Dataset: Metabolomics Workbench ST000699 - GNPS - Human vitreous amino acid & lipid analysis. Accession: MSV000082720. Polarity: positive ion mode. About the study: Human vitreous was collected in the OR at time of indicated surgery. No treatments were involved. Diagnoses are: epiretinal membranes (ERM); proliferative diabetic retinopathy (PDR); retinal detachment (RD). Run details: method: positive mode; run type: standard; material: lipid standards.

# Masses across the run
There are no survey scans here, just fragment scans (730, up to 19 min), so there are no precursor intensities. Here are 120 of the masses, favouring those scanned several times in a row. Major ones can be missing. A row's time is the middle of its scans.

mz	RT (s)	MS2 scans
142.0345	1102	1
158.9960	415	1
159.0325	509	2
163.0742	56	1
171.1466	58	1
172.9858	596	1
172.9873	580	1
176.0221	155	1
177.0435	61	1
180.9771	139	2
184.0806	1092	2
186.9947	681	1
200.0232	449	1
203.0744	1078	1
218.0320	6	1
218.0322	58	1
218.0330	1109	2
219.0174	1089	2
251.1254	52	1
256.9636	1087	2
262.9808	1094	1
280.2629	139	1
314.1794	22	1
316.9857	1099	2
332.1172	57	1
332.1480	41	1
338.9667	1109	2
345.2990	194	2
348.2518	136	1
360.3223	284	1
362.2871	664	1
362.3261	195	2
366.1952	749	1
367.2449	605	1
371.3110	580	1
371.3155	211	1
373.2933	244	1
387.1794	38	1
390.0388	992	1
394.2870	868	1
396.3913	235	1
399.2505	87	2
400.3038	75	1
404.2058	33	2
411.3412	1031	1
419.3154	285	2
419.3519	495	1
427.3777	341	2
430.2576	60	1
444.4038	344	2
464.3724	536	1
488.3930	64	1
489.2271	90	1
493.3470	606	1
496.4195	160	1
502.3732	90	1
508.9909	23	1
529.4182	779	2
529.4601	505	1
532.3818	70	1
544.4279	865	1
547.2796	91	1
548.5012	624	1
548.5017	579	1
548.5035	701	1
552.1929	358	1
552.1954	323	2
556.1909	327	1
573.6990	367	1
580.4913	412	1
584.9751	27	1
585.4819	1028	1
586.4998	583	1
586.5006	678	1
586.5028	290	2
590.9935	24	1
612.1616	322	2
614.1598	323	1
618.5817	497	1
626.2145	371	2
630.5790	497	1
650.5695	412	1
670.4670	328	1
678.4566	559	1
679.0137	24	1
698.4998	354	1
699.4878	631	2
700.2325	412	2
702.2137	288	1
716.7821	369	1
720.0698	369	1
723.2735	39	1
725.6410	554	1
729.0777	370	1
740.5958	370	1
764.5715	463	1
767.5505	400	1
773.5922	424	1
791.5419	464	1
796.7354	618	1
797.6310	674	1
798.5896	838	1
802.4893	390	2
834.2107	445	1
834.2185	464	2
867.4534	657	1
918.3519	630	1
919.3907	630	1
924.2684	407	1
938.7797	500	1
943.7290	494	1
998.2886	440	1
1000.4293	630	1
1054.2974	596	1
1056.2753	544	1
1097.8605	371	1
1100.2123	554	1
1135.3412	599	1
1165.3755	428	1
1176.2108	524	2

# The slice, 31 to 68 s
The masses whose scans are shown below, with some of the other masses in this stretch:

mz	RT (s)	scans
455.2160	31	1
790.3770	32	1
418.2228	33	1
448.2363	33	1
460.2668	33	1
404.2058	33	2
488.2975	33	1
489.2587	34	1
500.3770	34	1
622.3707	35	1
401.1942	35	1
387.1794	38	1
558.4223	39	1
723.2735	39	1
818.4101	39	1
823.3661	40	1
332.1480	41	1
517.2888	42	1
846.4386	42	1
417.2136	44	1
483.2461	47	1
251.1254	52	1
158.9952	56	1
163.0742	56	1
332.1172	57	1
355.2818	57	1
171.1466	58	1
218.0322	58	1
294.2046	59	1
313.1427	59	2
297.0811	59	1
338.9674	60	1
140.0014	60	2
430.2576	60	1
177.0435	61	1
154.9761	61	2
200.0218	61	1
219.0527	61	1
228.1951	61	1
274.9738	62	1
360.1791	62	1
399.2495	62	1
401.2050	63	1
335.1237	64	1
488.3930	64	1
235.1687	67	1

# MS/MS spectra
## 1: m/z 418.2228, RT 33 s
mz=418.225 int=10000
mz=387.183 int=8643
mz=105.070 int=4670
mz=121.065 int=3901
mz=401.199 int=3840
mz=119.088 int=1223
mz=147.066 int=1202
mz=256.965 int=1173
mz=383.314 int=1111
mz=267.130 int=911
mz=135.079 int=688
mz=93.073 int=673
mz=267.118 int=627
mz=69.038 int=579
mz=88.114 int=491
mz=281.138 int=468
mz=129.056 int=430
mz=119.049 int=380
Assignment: Precursor loses CH5N to 387.183. Small ions: 121.065 C8H9O+, 105.070 C8H9+. No confident formula. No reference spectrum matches.

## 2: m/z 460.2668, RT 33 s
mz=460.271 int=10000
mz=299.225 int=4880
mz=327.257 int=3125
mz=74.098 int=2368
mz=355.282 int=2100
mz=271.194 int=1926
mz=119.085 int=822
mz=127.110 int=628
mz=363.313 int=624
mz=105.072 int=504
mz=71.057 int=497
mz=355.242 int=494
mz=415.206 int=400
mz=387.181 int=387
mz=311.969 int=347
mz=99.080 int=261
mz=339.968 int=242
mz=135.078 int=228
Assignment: Small ions: 119.085 C9H11+, 74.098 C4H12N+. No confident formula. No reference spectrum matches.

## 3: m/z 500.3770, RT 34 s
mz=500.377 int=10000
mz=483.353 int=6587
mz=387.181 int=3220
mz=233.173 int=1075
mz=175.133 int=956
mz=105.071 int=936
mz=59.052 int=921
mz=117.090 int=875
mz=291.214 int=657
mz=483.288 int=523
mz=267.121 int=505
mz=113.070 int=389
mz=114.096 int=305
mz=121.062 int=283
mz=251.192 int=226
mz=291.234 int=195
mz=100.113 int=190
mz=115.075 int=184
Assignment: Tentatively PPG (8), CC(O)COC(C)COC(C)COC(C)COC(C)COC(C)COC(C)COC(C)CO (C24H50O9, [M+NH4]+). (p = 0.70). Likely class: Organooxygen compounds.
Fragment ions:
117.090 = C6H13O2+
175.133 = C9H19O3+
233.173 = C12H25O4+
483.353 = C24H51O9+ loss of NH3
500.377 = C24H54NO9+ precursor
Chance of each structure for C24H50O9 [M+NH4]+:
PPG (8), CC(O)COC(C)COC(C)COC(C)COC(C)COC(C)COC(C)COC(C)CO 70%
CC(O)COC(C)COC(C)COC(C)COCC(C)OCC(C)OCC(C)OCC(C)O 8%
OCCCOCCCOCCCOCCCOCCCOCCCOCCCOCCCO 4%
none of these 18%

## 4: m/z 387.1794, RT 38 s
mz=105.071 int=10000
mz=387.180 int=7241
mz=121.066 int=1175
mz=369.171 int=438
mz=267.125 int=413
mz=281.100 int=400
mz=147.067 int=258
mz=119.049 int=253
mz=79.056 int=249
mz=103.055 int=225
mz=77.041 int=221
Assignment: Ion formula probably C22H27O6+. This scan alone may not settle the call.

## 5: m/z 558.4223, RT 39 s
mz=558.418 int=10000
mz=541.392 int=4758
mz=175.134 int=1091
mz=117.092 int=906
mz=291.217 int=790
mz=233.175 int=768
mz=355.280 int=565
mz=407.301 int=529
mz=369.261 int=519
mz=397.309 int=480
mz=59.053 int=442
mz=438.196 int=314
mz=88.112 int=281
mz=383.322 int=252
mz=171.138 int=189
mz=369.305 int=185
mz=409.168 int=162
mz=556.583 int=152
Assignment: Ion formula probably C27H60NO10+. This spectrum alone may not be enough to confirm it. (p = 0.53).
Fragment ions:
175.134 = C9H19O3+
233.175 = C12H25O4+
291.217 = C15H31O5+
541.392 = C27H57O10+ loss of NH3
558.418 = C27H60NO10+ precursor

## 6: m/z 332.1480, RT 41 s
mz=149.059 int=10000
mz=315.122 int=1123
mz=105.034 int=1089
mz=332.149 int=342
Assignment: [M+NH4]+ of C18H18O5, probably Diethylene glycol dibenzoate, O=C(OCCOCCOC(=O)c1ccccc1)c1ccccc1. (p = 0.87). Likely class: Benzene and substituted derivatives.
Fragment ions:
105.034 = C7H5O+ benzoyl
149.059 = C9H9O2+ (*CCOC(=O)c1ccccc1)
315.122 = C18H19O5+ loss of NH3
332.149 = C18H22NO5+ precursor
Chance of each structure for C18H18O5 [M+NH4]+:
Diethylene glycol dibenzoate, O=C(OCCOCCOC(=O)c1ccccc1)c1ccccc1 87%
none of these 13%

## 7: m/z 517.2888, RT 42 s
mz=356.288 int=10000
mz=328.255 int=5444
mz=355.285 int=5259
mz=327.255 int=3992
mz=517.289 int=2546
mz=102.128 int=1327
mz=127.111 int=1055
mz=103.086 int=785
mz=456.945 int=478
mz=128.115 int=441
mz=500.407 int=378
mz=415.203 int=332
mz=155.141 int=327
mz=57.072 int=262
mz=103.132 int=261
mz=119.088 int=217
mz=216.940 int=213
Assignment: Small ions: 103.086 C4H11N2O+, 102.128 C6H16N+. No confident formula. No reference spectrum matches.

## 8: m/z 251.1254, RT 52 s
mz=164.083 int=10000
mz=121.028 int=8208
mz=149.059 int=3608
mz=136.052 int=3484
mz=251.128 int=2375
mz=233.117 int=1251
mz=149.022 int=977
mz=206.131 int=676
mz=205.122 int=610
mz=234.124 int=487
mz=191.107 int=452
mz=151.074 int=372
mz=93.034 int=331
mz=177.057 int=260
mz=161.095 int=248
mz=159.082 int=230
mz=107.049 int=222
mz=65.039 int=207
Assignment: Likely formula C14H18O4 ([M+H]+, ion C14H19O4+). (p = 0.88).
Fragment ions:
121.028 = C7H5O2+
136.052 = C8H8O2+•
149.022 = C8H5O3+
149.059 = C9H9O2+
164.083 = C10H12O2+•
191.107 = C12H15O2+ loss of C2H4O2
205.122 = C13H17O2+ loss of CH2O2
233.117 = C14H17O3+ loss of H2O
251.128 = C14H19O4+ precursor

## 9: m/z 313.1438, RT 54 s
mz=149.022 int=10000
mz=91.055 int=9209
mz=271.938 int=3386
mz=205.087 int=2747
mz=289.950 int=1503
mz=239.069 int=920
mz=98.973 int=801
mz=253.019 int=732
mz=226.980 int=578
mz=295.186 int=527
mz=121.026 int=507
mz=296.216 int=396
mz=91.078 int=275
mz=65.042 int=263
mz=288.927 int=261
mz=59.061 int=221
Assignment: Ion formula probably C19H21O4+. This scan alone may not settle the call.

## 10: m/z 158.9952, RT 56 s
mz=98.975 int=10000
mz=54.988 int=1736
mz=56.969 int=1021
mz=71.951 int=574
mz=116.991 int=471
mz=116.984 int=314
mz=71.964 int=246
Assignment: Reads as inorganic or metal-containing ion. (p = 0.80)

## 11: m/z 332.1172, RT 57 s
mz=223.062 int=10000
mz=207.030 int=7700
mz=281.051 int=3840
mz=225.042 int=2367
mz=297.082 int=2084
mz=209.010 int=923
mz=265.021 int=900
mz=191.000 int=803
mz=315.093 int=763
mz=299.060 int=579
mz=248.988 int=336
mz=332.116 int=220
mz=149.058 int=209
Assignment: Reads as siloxane background ion. (p = 0.95)

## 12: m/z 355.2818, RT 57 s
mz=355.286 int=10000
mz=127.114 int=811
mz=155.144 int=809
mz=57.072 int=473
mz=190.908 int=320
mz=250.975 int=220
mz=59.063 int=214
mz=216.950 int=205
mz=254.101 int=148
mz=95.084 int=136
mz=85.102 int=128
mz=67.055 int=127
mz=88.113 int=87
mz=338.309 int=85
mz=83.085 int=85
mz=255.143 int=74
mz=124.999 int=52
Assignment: Ion formula probably C21H39O4+. This scan alone may not settle the call.

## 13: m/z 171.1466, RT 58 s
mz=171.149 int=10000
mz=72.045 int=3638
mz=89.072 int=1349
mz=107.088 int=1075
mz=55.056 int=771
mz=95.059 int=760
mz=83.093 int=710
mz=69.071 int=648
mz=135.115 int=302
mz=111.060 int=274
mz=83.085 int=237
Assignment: No confident formula. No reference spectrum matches.

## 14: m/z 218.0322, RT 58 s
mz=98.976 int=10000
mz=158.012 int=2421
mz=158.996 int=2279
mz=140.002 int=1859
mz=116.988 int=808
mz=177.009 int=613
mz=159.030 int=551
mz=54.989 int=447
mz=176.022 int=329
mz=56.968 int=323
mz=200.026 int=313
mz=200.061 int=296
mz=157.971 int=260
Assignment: Probably not a sample metabolite as such: calcium adduct ion, CaC6H12NO5+. (p = 0.62)

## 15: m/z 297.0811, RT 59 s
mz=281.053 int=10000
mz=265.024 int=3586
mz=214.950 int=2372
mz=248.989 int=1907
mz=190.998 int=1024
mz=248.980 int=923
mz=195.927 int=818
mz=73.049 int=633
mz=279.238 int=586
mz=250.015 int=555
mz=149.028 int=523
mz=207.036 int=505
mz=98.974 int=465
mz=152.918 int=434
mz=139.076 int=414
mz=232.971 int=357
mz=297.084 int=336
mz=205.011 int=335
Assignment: Reads as siloxane background ion. (p = 0.95)

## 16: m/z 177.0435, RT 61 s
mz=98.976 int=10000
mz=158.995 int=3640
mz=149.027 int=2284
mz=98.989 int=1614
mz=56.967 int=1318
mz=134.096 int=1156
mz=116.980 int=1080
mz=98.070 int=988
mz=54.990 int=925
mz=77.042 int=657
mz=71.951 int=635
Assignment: Reads as metal adduct ion. (p = 0.84)

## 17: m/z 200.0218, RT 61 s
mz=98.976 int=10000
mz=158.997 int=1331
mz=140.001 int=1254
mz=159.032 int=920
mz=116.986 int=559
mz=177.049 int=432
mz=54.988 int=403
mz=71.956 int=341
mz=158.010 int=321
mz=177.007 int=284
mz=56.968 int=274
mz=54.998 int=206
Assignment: Probably not a sample metabolite as such: calcium adduct ion, CaC6H10NO4+. (p = 0.80)

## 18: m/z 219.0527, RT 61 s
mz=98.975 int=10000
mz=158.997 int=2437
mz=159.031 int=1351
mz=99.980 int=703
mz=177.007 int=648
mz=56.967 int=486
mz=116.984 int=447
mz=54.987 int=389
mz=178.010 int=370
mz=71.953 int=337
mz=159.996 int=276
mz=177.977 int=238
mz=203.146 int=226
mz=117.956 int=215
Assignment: Reads as metal adduct ion. (p = 0.60)

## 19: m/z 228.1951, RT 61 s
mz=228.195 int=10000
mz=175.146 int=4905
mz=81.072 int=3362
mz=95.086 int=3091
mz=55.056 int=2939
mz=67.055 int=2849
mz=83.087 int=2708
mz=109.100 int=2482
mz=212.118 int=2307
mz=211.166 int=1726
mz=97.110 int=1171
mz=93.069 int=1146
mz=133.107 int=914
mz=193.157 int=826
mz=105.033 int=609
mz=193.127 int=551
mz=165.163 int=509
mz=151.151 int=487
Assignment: Ion formula C13H26NO2+; adduct and structure open. This scan alone may not settle the call.

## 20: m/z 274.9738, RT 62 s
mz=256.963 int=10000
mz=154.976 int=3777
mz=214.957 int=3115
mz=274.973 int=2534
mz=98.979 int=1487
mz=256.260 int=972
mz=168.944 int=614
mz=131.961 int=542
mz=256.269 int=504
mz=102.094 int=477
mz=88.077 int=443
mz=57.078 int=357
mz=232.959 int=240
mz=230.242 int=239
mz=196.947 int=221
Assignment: Reads as inorganic or metal-containing ion. (p = 0.80)

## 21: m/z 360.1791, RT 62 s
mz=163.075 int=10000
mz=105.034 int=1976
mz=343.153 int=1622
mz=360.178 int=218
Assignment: Tentatively Di(propylene glycol) dibenzoate, CC(COCC(C)OC(=O)c1ccccc1)OC(=O)c1ccccc1 or a related isomer (C20H22O5, [M+NH4]+). (p = 0.64).
Fragment ions:
105.034 = C7H5O+
163.075 = C10H11O2+
343.153 = C20H23O5+ loss of NH3
360.178 = C20H26NO5+ precursor
Chance of each structure for C20H22O5 [M+NH4]+:
Di(propylene glycol) dibenzoate, CC(COCC(C)OC(=O)c1ccccc1)OC(=O)c1ccccc1 29%
2-(2-benzoyloxypropoxy)propyl benzoate, CC(COC(=O)c1ccccc1)OCC(C)OC(=O)c1ccccc1 10%
2-(1-benzoyloxypropan-2-yloxy)propyl benzoate, CC(COC(=O)c1ccccc1)OC(C)COC(=O)c1ccccc1 8%
3-(3-benzoyloxypropoxy)propyl benzoate, O=C(OCCCOCCCOC(=O)c1ccccc1)c1ccccc1 7%
none of these 46%

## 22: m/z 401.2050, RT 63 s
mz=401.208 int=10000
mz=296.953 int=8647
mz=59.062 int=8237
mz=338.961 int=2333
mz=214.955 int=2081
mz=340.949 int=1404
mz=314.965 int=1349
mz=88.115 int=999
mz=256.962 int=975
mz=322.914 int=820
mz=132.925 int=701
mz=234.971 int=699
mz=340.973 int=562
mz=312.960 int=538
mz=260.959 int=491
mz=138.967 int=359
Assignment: Ion formula probably C22H29N2O5+. Another ion of the same compound would help confirm this. Some main peaks are unassigned, so the spectrum may be mixed.

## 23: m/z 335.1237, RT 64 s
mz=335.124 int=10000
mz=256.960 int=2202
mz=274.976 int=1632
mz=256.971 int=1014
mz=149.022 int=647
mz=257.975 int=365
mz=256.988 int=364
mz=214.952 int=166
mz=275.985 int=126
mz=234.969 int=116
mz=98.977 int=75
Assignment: Ion formula probably C19H20NaO4+.

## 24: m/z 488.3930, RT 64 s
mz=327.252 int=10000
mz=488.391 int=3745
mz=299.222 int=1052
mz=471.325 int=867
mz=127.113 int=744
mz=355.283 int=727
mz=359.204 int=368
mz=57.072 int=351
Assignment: Ion formula probably C27H54NO6+.
Fragment ions:
127.113 = C8H15O+
299.222 = C17H31O4+
327.252 = C19H35O4+
355.283 = C21H39O4+
488.391 = C27H54NO6+ precursor

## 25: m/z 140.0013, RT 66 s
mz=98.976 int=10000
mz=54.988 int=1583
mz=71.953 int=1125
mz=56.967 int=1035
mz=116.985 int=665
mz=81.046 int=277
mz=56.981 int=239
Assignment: Reads as inorganic or metal-containing ion. (p = 0.80)

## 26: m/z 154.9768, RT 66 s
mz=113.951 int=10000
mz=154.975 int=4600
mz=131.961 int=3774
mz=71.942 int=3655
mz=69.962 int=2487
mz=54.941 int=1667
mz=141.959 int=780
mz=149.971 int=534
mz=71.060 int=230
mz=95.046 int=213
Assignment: Reads as inorganic or metal-containing ion. (p = 0.80)

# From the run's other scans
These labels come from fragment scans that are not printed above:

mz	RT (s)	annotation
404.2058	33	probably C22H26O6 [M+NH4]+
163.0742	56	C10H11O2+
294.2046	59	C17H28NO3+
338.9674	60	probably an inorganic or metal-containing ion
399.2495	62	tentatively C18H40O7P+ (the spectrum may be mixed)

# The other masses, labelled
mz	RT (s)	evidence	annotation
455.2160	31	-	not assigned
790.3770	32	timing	probably [2M+NH4]+ of the molecule that gives 404.2058 (C22H26O6)
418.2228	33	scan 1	not assigned
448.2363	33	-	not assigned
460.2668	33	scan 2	not assigned
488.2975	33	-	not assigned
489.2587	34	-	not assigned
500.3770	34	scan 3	tentatively PPG (8), C24H50O9 [M+NH4]+, usually a lab contaminant
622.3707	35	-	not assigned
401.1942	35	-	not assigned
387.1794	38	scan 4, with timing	probably [M+H]+ of the molecule that gives 404.2058 (C22H26O6)
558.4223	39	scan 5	tentatively C27H60NO10+
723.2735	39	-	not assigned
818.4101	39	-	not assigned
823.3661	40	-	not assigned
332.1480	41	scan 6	likely Diethylene glycol dibenzoate, C18H18O5 [M+NH4]+, usually a lab contaminant
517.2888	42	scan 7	not assigned
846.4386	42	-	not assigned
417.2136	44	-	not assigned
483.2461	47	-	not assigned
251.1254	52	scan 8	probably C14H18O4 [M+H]+
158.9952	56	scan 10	probably an inorganic or metal-containing ion
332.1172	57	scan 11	probably a siloxane background ion
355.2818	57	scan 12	tentatively C21H39O4+
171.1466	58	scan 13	not assigned
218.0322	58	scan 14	probably a calcium adduct ion
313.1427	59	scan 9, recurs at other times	tentatively C19H21O4+ (perhaps background, or a peak's tail)
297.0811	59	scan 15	probably a siloxane background ion
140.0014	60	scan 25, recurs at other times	probably an inorganic or metal-containing ion (perhaps background, or a peak's tail)
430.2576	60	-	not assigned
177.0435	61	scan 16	probably a metal adduct ion
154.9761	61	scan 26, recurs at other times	probably an inorganic or metal-containing ion (perhaps background, or a peak's tail)
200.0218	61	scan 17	probably a calcium adduct ion
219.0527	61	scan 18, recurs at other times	probably a metal adduct ion (perhaps background, or a peak's tail)
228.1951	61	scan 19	probably C13H26NO2+
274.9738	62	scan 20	probably an inorganic or metal-containing ion
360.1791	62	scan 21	tentatively Di(propylene glycol) dibenzoate or an isomer, C20H22O5 [M+NH4]+, usually a lab contaminant
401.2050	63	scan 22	tentatively C22H29N2O5+ (the spectrum may be mixed)
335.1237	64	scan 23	tentatively C19H20NaO4+
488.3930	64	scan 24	tentatively C27H54NO6+
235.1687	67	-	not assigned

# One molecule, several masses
- At 33 s, 3 masses probably come from one molecule, C22H26O6: 404.2058 [M+NH4]+, 387.1794 [M+H]+ and 790.3770 [2M+NH4]+.